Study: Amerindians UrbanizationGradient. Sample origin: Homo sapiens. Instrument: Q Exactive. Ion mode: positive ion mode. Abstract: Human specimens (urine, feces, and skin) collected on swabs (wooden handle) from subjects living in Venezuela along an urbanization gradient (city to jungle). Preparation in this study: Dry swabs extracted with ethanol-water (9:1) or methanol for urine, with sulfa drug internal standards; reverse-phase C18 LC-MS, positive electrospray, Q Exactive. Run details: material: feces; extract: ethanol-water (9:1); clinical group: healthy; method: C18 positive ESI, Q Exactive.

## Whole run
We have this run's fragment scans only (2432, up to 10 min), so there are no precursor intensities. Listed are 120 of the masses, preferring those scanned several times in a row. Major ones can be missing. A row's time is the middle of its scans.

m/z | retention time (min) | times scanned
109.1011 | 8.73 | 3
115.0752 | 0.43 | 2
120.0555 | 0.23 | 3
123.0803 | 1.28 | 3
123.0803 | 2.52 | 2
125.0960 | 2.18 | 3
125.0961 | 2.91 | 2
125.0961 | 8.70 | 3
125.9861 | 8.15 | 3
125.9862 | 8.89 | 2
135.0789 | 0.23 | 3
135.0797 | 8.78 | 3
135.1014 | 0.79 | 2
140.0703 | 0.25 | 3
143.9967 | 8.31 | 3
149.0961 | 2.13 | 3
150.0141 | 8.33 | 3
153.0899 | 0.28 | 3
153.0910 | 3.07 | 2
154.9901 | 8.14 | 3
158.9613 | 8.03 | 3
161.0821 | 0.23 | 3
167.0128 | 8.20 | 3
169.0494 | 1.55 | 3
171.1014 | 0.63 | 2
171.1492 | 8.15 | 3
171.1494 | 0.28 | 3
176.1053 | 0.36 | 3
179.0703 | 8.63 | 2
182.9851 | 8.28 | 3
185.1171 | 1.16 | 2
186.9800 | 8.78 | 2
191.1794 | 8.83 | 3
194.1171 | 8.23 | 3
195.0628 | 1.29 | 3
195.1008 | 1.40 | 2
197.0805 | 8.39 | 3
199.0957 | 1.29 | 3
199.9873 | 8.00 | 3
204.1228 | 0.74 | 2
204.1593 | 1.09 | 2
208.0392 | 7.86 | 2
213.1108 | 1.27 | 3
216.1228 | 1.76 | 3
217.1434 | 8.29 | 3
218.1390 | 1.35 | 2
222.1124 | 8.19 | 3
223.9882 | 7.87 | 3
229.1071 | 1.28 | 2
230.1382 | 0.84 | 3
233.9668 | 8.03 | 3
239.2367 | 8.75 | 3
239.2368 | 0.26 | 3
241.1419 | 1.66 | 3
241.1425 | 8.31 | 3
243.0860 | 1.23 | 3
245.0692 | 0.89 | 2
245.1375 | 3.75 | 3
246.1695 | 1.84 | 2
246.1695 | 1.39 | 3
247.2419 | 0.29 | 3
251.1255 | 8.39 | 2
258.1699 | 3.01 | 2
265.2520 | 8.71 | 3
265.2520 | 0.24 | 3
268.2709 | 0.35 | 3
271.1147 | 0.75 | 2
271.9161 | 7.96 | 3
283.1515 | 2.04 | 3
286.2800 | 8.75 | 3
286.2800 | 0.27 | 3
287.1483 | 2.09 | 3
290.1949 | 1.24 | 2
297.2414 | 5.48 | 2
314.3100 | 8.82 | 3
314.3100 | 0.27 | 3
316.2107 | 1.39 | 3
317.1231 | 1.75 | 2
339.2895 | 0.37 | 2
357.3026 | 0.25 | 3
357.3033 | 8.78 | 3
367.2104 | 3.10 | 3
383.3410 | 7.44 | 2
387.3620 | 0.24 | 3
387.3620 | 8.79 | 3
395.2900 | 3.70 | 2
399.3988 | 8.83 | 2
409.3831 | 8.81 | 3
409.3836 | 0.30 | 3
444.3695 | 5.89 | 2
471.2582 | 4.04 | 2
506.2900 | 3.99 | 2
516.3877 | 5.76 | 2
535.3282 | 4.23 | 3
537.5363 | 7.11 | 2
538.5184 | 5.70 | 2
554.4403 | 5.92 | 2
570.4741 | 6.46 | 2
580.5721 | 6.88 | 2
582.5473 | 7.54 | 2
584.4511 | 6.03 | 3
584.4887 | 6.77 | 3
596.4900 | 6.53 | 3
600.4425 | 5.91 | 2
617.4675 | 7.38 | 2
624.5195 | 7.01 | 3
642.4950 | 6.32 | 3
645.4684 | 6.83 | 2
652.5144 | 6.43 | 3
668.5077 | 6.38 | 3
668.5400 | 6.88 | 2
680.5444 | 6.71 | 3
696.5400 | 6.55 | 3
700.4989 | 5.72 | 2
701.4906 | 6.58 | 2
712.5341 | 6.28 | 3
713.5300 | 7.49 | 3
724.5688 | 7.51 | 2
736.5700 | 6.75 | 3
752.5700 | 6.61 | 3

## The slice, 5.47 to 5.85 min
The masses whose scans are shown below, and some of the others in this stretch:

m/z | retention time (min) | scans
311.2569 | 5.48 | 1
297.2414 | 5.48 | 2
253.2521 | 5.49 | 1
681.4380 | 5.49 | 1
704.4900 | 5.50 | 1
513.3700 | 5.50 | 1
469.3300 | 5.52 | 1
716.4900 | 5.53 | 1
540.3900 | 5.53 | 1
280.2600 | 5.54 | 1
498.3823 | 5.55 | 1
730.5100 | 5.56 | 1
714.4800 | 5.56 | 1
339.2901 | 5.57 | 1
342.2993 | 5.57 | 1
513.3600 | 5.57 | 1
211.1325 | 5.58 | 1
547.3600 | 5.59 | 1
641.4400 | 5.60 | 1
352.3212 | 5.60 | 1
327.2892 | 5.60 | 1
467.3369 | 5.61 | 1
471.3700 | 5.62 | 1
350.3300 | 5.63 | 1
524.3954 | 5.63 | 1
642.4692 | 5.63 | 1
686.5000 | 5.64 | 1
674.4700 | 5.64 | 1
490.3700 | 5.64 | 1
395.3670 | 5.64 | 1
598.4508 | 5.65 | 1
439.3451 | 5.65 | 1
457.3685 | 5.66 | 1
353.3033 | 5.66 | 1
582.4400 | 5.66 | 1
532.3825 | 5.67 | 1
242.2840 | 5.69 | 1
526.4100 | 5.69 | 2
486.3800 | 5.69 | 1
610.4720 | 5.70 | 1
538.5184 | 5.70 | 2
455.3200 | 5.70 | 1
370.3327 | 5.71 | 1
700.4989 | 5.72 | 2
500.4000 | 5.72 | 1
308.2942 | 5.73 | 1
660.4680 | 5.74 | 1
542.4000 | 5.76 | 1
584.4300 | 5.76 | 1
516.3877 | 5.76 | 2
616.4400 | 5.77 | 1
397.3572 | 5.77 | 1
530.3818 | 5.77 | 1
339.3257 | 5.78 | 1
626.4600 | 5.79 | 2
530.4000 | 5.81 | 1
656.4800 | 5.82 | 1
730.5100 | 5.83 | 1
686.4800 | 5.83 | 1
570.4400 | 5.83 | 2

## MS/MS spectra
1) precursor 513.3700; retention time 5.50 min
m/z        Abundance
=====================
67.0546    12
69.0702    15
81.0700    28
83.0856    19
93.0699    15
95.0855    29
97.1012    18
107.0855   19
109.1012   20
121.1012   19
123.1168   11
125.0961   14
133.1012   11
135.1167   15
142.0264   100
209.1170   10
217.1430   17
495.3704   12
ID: Small ions: 123.1168 C9H15+, 109.1012 C8H13+, 107.0855 C8H11+, 97.1012 C7H13+, 95.0855 C7H11+, 93.0699 C7H9+, 83.0856 C6H11+, 81.0700 C6H9+, 69.0702 C5H9+, 67.0546 C5H7+. Tentative formulas, best first: C29H54O5P+, score 0.13.

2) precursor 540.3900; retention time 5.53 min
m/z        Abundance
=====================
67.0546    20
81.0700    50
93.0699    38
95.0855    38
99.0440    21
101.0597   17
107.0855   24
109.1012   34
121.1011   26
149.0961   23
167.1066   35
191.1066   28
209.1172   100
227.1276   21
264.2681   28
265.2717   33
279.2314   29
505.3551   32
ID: Tentative composition C30H54NO7+.
Assigned peaks:
m/z 67.0546 C5H7+
m/z 81.0700 C6H9+
m/z 93.0699 C7H9+
m/z 95.0855 C7H11+
m/z 99.0440 C5H7O2+
m/z 101.0597 C5H9O2+
m/z 107.0855 C8H11+
m/z 109.1012 C8H13+
m/z 167.1066 C10H15O2+
m/z 191.1066 C12H15O2+
m/z 209.1172 C12H17O3+
m/z 227.1276 C12H19O4+
m/z 264.2681 C18H34N+
m/z 279.2314 C18H31O2+
m/z 505.3551 C30H49O6+ (loss of H2O + NH3)

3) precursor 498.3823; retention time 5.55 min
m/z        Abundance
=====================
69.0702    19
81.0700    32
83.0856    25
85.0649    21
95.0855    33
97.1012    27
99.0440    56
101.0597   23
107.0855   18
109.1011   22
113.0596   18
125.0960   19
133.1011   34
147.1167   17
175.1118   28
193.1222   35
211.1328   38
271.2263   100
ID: Small ions: 147.1167 C11H15+, 109.1011 C8H13+, 107.0855 C8H11+, 97.1012 C7H13+, 95.0855 C7H11+, 83.0856 C6H11+, 81.0700 C6H9+, 69.0702 C5H9+.

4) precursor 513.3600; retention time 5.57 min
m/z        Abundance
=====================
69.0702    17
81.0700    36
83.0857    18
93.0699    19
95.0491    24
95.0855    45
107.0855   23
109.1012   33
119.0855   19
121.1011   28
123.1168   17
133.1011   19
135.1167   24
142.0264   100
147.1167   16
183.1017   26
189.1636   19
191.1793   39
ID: Small ions: 147.1167 C11H15+, 123.1168 C9H15+, 119.0855 C9H11+, 109.1012 C8H13+, 107.0855 C8H11+, 95.0855 C7H11+, 93.0699 C7H9+, 83.0857 C6H11+, 81.0700 C6H9+, 69.0702 C5H9+. Tentative formulas, best first: C29H53O5S+, score 0.32; C32H49O5+, score 0.09.

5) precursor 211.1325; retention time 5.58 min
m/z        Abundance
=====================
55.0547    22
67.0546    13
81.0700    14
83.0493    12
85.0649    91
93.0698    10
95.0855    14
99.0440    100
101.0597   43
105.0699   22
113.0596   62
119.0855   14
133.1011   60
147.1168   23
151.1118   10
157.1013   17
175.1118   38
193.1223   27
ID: Ion formula C12H19O3+; adduct and structure open.
Assigned peaks:
m/z 55.0547 C4H7+
m/z 67.0546 C5H7+
m/z 81.0700 C6H9+
m/z 83.0493 C5H7O+
m/z 85.0649 C5H9O+
m/z 93.0698 C7H9+
m/z 95.0855 C7H11+
m/z 99.0440 C5H7O2+
m/z 101.0597 C5H9O2+
m/z 105.0699 C8H9+
m/z 113.0596 C6H9O2+ (loss of C6H10O)
m/z 119.0855 C9H11+ (loss of C3H8O3)
m/z 147.1168 C11H15+ (loss of CH2O2 + H2O)
m/z 151.1118 C10H15O+ (loss of C2H4O2)
m/z 157.1013 C12H13+ (loss of 3 H2O)
m/z 175.1118 C12H15O+ (loss of 2 H2O)
m/z 193.1223 C12H17O2+ (loss of H2O)

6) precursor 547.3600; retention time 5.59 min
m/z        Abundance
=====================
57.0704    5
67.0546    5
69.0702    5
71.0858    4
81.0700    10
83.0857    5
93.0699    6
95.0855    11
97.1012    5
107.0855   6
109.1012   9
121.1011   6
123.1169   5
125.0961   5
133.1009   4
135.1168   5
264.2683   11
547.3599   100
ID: Tentative composition C27H56KO8+. This ion alone may not settle the call.
Assigned peaks:
m/z 57.0704 C4H9+
m/z 67.0546 C5H7+
m/z 69.0702 C5H9+
m/z 71.0858 C5H11+
m/z 81.0700 C6H9+
m/z 83.0857 C6H11+
m/z 93.0699 C7H9+
m/z 95.0855 C7H11+
m/z 97.1012 C7H13+
m/z 107.0855 C8H11+
m/z 109.1012 C8H13+
m/z 123.1169 C9H15+
m/z 547.3599 C27H56KO8+ precursor

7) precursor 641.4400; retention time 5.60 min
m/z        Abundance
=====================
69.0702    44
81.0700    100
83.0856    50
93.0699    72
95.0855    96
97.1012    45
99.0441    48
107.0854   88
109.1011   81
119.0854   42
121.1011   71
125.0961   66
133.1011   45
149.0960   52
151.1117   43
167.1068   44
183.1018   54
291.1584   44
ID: Ion formula C39H61O7+; adduct and structure open. A better scan would help confirm this.
Assigned peaks:
m/z 69.0702 C5H9+
m/z 81.0700 C6H9+
m/z 83.0856 C6H11+
m/z 93.0699 C7H9+
m/z 95.0855 C7H11+
m/z 97.1012 C7H13+
m/z 99.0441 C5H7O2+
m/z 107.0854 C8H11+
m/z 109.1011 C8H13+
m/z 119.0854 C9H11+
m/z 151.1117 C10H15O+
m/z 167.1068 C10H15O2+
m/z 183.1018 C10H15O3+
m/z 291.1584 C17H23O4+

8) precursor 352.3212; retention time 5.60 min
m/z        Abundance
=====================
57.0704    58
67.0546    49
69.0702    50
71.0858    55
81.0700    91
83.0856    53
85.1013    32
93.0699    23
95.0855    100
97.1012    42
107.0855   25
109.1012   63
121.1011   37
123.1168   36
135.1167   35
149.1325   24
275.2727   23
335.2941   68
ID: C22H42NO2+; most likely C22H38O2 as [M+NH4]+. No structure assigned. Class: Fatty Acyls.
Assigned peaks:
m/z 57.0704 C4H9+
m/z 67.0546 C5H7+
m/z 69.0702 C5H9+
m/z 71.0858 C5H11+
m/z 81.0700 C6H9+
m/z 83.0856 C6H11+
m/z 85.1013 C6H13+
m/z 93.0699 C7H9+
m/z 95.0855 C7H11+
m/z 97.1012 C7H13+
m/z 107.0855 C8H11+
m/z 109.1012 C8H13+
m/z 123.1168 C9H15+
m/z 149.1325 C11H17+
m/z 275.2727 C20H35+ (loss of C2H7NO2)
m/z 335.2941 C22H39O2+ (loss of NH3)

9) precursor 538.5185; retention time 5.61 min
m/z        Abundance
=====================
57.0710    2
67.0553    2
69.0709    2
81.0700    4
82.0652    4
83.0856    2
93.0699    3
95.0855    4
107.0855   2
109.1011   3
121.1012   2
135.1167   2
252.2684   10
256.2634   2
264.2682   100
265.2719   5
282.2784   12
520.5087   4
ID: The fragments point to ceramide: Cer 18:1;O2/16:0, C34H67NO3, [M+H]+. Double-bond positions are not determined.
Assigned peaks:
m/z 81.0700 C6H9+
m/z 82.0652 C5H8N+
m/z 95.0855 C7H11+
m/z 252.2684 C17H34N+
m/z 264.2682 C18H34N+
m/z 282.2784 C18H36NO+
m/z 520.5087 C34H66NO2+ (loss of H2O)

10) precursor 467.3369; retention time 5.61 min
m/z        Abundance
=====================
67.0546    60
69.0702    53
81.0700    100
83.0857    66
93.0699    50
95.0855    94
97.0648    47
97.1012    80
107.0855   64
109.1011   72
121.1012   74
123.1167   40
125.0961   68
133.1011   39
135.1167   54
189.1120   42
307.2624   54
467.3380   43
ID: Tentative composition C27H47O6+.
Assigned peaks:
m/z 67.0546 C5H7+
m/z 69.0702 C5H9+
m/z 81.0700 C6H9+
m/z 83.0857 C6H11+
m/z 93.0699 C7H9+
m/z 95.0855 C7H11+
m/z 97.0648 C6H9O+
m/z 97.1012 C7H13+
m/z 107.0855 C8H11+
m/z 109.1011 C8H13+
m/z 123.1167 C9H15+
m/z 189.1120 C9H17O4+
m/z 307.2624 C20H35O2+
m/z 467.3380 C27H47O6+ precursor

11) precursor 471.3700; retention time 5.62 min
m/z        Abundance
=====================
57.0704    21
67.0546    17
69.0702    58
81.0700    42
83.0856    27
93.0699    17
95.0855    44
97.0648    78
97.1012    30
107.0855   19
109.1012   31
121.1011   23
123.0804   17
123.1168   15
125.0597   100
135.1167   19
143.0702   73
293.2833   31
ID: Small ions: 123.1168 C9H15+, 109.1012 C8H13+, 107.0855 C8H11+, 97.1012 C7H13+, 95.0855 C7H11+, 93.0699 C7H9+, 83.0856 C6H11+, 81.0700 C6H9+, 69.0702 C5H9+, 67.0546 C5H7+, 57.0704 C4H9+. Tentative formulas, best first: C27H51O6+, score 0.32.

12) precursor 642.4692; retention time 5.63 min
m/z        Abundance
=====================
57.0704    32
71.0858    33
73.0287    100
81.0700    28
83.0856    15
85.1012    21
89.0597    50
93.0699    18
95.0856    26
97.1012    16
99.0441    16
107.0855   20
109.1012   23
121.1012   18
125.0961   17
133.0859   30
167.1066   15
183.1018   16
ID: Small ions: 109.1012 C8H13+, 107.0855 C8H11+, 97.1012 C7H13+, 95.0856 C7H11+, 93.0699 C7H9+, 89.0597 C4H9O2+, 85.1012 C6H13+, 83.0856 C6H11+, 81.0700 C6H9+, 73.0287 C3H5O2+, 71.0858 C5H11+, 57.0704 C4H9+. Often a marker: 89.0597 (polyethylene glycol unit); isomers are possible.

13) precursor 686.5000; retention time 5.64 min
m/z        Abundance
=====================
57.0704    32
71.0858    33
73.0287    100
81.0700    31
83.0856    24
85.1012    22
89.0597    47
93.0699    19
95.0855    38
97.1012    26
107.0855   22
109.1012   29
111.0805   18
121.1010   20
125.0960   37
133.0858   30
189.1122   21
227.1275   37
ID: C34H72NO12+; most likely C34H68O12 as [M+NH4]+. No structure assigned. A better scan would help confirm this.
Ranked candidates for C34H68O12 [M+NH4]+:
CCCCCCCCCCCCCOCCOCCOCCOCCOCCOCCOCCOCCOCCOCCC(=O)O, p=0.14
CCCCCCCCCCCCCOCCOCCOCCOCCOCCOCCOCCOCCOCCOCCOC=O (in silico), p=0.10
other, p=0.76
Assigned peaks:
m/z 57.0704 C4H9+
m/z 71.0858 C5H11+
m/z 73.0287 C3H5O2+
m/z 81.0700 C6H9+
m/z 83.0856 C6H11+
m/z 85.1012 C6H13+
m/z 89.0597 C4H9O2+
m/z 93.0699 C7H9+
m/z 95.0855 C7H11+
m/z 97.1012 C7H13+
m/z 107.0855 C8H11+
m/z 109.1012 C8H13+
m/z 111.0805 C7H11O+
m/z 189.1122 C9H17O4+
m/z 227.1275 C12H19O4+

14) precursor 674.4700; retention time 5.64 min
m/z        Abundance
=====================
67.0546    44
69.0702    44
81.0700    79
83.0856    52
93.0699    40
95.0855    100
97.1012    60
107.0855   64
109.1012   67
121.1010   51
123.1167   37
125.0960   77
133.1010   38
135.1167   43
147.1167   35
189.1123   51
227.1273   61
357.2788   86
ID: Small ions: 147.1167 C11H15+, 123.1167 C9H15+, 109.1012 C8H13+, 107.0855 C8H11+, 97.1012 C7H13+, 95.0855 C7H11+, 93.0699 C7H9+, 83.0856 C6H11+, 81.0700 C6H9+, 69.0702 C5H9+, 67.0546 C5H7+.

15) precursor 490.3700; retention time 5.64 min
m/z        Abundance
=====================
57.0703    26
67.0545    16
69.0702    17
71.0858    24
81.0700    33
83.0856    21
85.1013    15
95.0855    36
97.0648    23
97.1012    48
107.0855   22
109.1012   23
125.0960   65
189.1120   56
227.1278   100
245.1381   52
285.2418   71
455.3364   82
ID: Tentative composition C26H52NO7+.
Assigned peaks:
m/z 57.0703 C4H9+
m/z 67.0545 C5H7+
m/z 69.0702 C5H9+
m/z 71.0858 C5H11+
m/z 81.0700 C6H9+
m/z 83.0856 C6H11+
m/z 85.1013 C6H13+
m/z 95.0855 C7H11+
m/z 97.0648 C6H9O+
m/z 97.1012 C7H13+
m/z 107.0855 C8H11+
m/z 109.1012 C8H13+
m/z 189.1120 C9H17O4+
m/z 227.1278 C12H19O4+
m/z 245.1381 C12H21O5+
m/z 285.2418 C17H33O3+
m/z 455.3364 C26H47O6+ (loss of H2O + NH3)

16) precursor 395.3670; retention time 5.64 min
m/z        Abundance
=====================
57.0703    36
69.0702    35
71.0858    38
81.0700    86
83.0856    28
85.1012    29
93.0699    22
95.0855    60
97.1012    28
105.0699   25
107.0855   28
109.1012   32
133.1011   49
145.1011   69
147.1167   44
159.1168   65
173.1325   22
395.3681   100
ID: C29H47+; most likely C29H50O2 as [M+H-2H2O]+. No structure assigned. Class: Steroids and steroid derivatives.
Assigned peaks:
m/z 57.0703 C4H9+
m/z 69.0702 C5H9+
m/z 71.0858 C5H11+
m/z 81.0700 C6H9+
m/z 83.0856 C6H11+
m/z 85.1012 C6H13+
m/z 93.0699 C7H9+
m/z 95.0855 C7H11+
m/z 97.1012 C7H13+
m/z 105.0699 C8H9+
m/z 107.0855 C8H11+
m/z 109.1012 C8H13+
m/z 145.1011 C11H13+
m/z 147.1167 C11H15+
m/z 159.1168 C12H15+
m/z 173.1325 C13H17+
m/z 395.3681 C29H47+ precursor

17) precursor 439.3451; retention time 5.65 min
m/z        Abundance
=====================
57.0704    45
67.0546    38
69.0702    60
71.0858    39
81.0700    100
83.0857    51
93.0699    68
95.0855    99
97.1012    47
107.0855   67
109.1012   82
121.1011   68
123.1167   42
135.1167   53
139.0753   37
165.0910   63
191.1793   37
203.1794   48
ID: Small ions: 123.1167 C9H15+, 109.1012 C8H13+, 107.0855 C8H11+, 97.1012 C7H13+, 95.0855 C7H11+, 93.0699 C7H9+, 83.0857 C6H11+, 81.0700 C6H9+, 71.0858 C5H11+, 69.0702 C5H9+, 67.0546 C5H7+, 57.0704 C4H9+.

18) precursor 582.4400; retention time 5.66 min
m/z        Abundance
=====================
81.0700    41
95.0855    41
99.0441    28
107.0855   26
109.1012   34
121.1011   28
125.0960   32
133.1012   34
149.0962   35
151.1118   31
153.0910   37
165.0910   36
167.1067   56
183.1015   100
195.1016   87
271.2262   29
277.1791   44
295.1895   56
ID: Small ions: 109.1012 C8H13+, 107.0855 C8H11+, 95.0855 C7H11+, 81.0700 C6H9+.

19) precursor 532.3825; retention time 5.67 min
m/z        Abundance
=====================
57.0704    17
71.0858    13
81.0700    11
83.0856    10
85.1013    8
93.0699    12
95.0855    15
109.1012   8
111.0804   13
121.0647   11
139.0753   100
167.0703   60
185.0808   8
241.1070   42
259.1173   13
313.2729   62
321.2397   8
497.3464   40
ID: Tentative composition C28H54NO8+.
Assigned peaks:
m/z 57.0704 C4H9+
m/z 71.0858 C5H11+
m/z 81.0700 C6H9+
m/z 83.0856 C6H11+
m/z 85.1013 C6H13+
m/z 93.0699 C7H9+
m/z 95.0855 C7H11+
m/z 109.1012 C8H13+
m/z 111.0804 C7H11O+
m/z 121.0647 C8H9O+
m/z 139.0753 C8H11O2+
m/z 167.0703 C9H11O3+
m/z 185.0808 C9H13O4+
m/z 241.1070 C12H17O5+
m/z 259.1173 C12H19O6+
m/z 313.2729 C19H37O3+
m/z 497.3464 C28H49O7+ (loss of H2O + NH3)

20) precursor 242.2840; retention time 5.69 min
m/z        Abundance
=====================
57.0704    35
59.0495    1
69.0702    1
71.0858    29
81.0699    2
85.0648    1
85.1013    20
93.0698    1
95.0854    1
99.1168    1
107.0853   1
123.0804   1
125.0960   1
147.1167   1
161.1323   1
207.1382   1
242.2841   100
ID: Ion formula C16H36N+; adduct and structure open. Possibly formed in the source.
Assigned peaks:
m/z 57.0704 C4H9+
m/z 71.0858 C5H11+
m/z 85.1013 C6H13+
m/z 242.2841 C16H36N+ precursor

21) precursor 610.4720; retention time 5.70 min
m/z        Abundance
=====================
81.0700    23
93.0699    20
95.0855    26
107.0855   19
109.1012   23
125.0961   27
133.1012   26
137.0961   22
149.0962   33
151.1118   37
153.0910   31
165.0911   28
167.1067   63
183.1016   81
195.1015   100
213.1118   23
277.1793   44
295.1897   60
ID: Tentative composition C35H64NO7+.
Ranked candidates for C35H60O7 [M+NH4]+:
CCCCCCCCCCCCC(O)C1CCC(C(O)CCCCC(=O)CC2CCCC(CC3=CC(C)OC3=O)O2)O1, p=0.20
CCCCCCCCC(O)C1CCC(C2CCC(C(O)CCCCC(=O)CCCCCCCC3=CC(C)OC3=O)O2)O1, p=0.05
other, p=0.75
Assigned peaks:
m/z 81.0700 C6H9+
m/z 93.0699 C7H9+
m/z 95.0855 C7H11+
m/z 107.0855 C8H11+
m/z 109.1012 C8H13+
m/z 137.0961 C9H13O+
m/z 151.1118 C10H15O+
m/z 153.0910 C9H13O2+
m/z 165.0911 C10H13O2+
m/z 167.1067 C10H15O2+
m/z 183.1016 C10H15O3+
m/z 195.1015 C11H15O3+
m/z 213.1118 C11H17O4+
m/z 277.1793 C17H25O3+
m/z 295.1897 C17H27O4+

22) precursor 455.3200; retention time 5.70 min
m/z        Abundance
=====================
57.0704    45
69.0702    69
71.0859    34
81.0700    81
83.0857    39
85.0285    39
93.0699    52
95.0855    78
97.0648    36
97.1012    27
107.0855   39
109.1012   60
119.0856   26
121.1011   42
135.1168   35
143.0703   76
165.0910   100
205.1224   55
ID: Small ions: 119.0856 C9H11+, 109.1012 C8H13+, 107.0855 C8H11+, 97.1012 C7H13+, 95.0855 C7H11+, 93.0699 C7H9+, 85.0285 C4H5O2+, 83.0857 C6H11+, 81.0700 C6H9+, 71.0859 C5H11+, 69.0702 C5H9+, 57.0704 C4H9+. Tentative formulas, best first: C22H47O9+, score 0.18; C26H47O4S+, score 0.08.

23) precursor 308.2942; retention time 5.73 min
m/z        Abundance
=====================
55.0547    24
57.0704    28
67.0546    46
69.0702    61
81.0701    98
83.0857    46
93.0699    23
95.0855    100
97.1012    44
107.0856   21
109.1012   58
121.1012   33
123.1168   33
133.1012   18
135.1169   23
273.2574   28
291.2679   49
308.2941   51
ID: A weak lead: FA 20:2 amide, C20H37NO, [M+H]+.
Assigned peaks:
m/z 55.0547 C4H7+
m/z 57.0704 C4H9+
m/z 67.0546 C5H7+
m/z 69.0702 C5H9+
m/z 81.0701 C6H9+
m/z 83.0857 C6H11+
m/z 93.0699 C7H9+
m/z 95.0855 C7H11+
m/z 97.1012 C7H13+
m/z 107.0856 C8H11+
m/z 109.1012 C8H13+
m/z 123.1168 C9H15+
m/z 273.2574 C20H33+ (loss of H2O + NH3)
m/z 291.2679 C20H35O+ (loss of NH3)
m/z 308.2941 C20H38NO+ precursor

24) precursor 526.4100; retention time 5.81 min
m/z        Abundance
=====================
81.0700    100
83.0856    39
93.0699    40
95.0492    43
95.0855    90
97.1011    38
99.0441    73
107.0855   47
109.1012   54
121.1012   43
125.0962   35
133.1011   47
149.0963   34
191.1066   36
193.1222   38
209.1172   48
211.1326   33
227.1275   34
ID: C30H56NO6+; most likely C30H52O6 as [M+NH4]+. No structure assigned.
Assigned peaks:
m/z 81.0700 C6H9+
m/z 83.0856 C6H11+
m/z 93.0699 C7H9+
m/z 95.0492 C6H7O+
m/z 95.0855 C7H11+
m/z 97.1011 C7H13+
m/z 99.0441 C5H7O2+
m/z 107.0855 C8H11+
m/z 109.1012 C8H13+
m/z 191.1066 C12H15O2+
m/z 193.1222 C12H17O2+
m/z 209.1172 C12H17O3+
m/z 211.1326 C12H19O3+
m/z 227.1275 C12H19O4+

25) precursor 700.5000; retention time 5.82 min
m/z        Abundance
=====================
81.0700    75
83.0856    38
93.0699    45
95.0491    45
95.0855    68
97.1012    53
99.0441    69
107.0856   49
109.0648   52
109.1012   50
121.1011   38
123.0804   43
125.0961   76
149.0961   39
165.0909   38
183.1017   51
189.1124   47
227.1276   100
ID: Tentative composition C38H70NO10+.
Assigned peaks:
m/z 81.0700 C6H9+
m/z 83.0856 C6H11+
m/z 93.0699 C7H9+
m/z 95.0491 C6H7O+
m/z 95.0855 C7H11+
m/z 97.1012 C7H13+
m/z 99.0441 C5H7O2+
m/z 107.0856 C8H11+
m/z 109.0648 C7H9O+
m/z 109.1012 C8H13+
m/z 165.0909 C10H13O2+
m/z 183.1017 C10H15O3+
m/z 189.1124 C9H17O4+
m/z 227.1276 C12H19O4+

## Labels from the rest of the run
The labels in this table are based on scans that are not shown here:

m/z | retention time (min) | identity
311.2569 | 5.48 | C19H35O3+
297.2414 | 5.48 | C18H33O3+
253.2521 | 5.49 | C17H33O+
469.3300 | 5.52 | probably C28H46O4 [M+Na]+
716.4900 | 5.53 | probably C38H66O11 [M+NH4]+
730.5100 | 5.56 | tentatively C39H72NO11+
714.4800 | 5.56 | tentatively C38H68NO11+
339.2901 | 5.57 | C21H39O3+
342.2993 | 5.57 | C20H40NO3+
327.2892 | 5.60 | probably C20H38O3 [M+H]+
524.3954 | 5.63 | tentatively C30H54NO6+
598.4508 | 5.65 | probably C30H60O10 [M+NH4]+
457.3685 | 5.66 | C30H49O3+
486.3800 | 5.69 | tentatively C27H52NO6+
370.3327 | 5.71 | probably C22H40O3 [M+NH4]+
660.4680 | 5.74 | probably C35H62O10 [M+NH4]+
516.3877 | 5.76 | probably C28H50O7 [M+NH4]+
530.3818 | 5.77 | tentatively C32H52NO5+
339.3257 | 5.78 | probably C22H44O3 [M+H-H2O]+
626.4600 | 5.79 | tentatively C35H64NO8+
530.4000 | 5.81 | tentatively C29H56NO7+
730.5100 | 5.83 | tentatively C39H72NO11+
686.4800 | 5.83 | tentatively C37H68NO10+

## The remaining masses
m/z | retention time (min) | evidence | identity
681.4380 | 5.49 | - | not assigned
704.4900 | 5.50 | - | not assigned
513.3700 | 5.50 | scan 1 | not assigned
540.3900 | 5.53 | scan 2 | tentatively C30H54NO7+
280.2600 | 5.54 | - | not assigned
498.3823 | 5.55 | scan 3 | not assigned
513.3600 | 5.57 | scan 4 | not assigned
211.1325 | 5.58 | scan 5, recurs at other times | C12H19O3+ (perhaps background, or a peak's tail)
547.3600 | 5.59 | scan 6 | tentatively C27H56KO8+
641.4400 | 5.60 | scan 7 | probably C39H61O7+
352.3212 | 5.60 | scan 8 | probably C22H38O2 [M+NH4]+
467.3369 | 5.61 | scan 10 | tentatively C27H47O6+
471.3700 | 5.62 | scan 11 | not assigned
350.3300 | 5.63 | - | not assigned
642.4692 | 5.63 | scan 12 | not assigned
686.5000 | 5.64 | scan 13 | probably C34H68O12 [M+NH4]+
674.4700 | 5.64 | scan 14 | not assigned
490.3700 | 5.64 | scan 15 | tentatively C26H52NO7+
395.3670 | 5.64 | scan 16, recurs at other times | probably C29H50O2 [M+H-2H2O]+ (perhaps background, or a peak's tail)
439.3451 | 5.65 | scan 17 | not assigned
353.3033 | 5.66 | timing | probably [M+H]+ of the molecule that gives 370.3327 (C22H40O3)
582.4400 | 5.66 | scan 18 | not assigned
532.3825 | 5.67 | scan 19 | tentatively C28H54NO8+
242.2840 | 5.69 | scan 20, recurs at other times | C16H36N+ (perhaps background, or a peak's tail)
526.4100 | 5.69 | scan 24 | probably C30H52O6 [M+NH4]+
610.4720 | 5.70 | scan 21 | tentatively C35H64NO7+
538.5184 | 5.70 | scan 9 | Cer 18:1;O2/16:0, C34H67NO3 [M+H]+
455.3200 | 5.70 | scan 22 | not assigned
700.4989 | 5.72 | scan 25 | tentatively C38H70NO10+
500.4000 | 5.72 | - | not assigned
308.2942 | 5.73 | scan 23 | tentatively FA 20:2 amide, C20H37NO [M+H]+
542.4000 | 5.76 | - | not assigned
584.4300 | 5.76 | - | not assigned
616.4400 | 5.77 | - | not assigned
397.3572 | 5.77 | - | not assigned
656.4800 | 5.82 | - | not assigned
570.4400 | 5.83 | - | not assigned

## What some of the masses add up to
- At 5.71 min, 2 masses probably come from one molecule, C22H40O3: 370.3327 [M+NH4]+ and 353.3033 [M+H]+.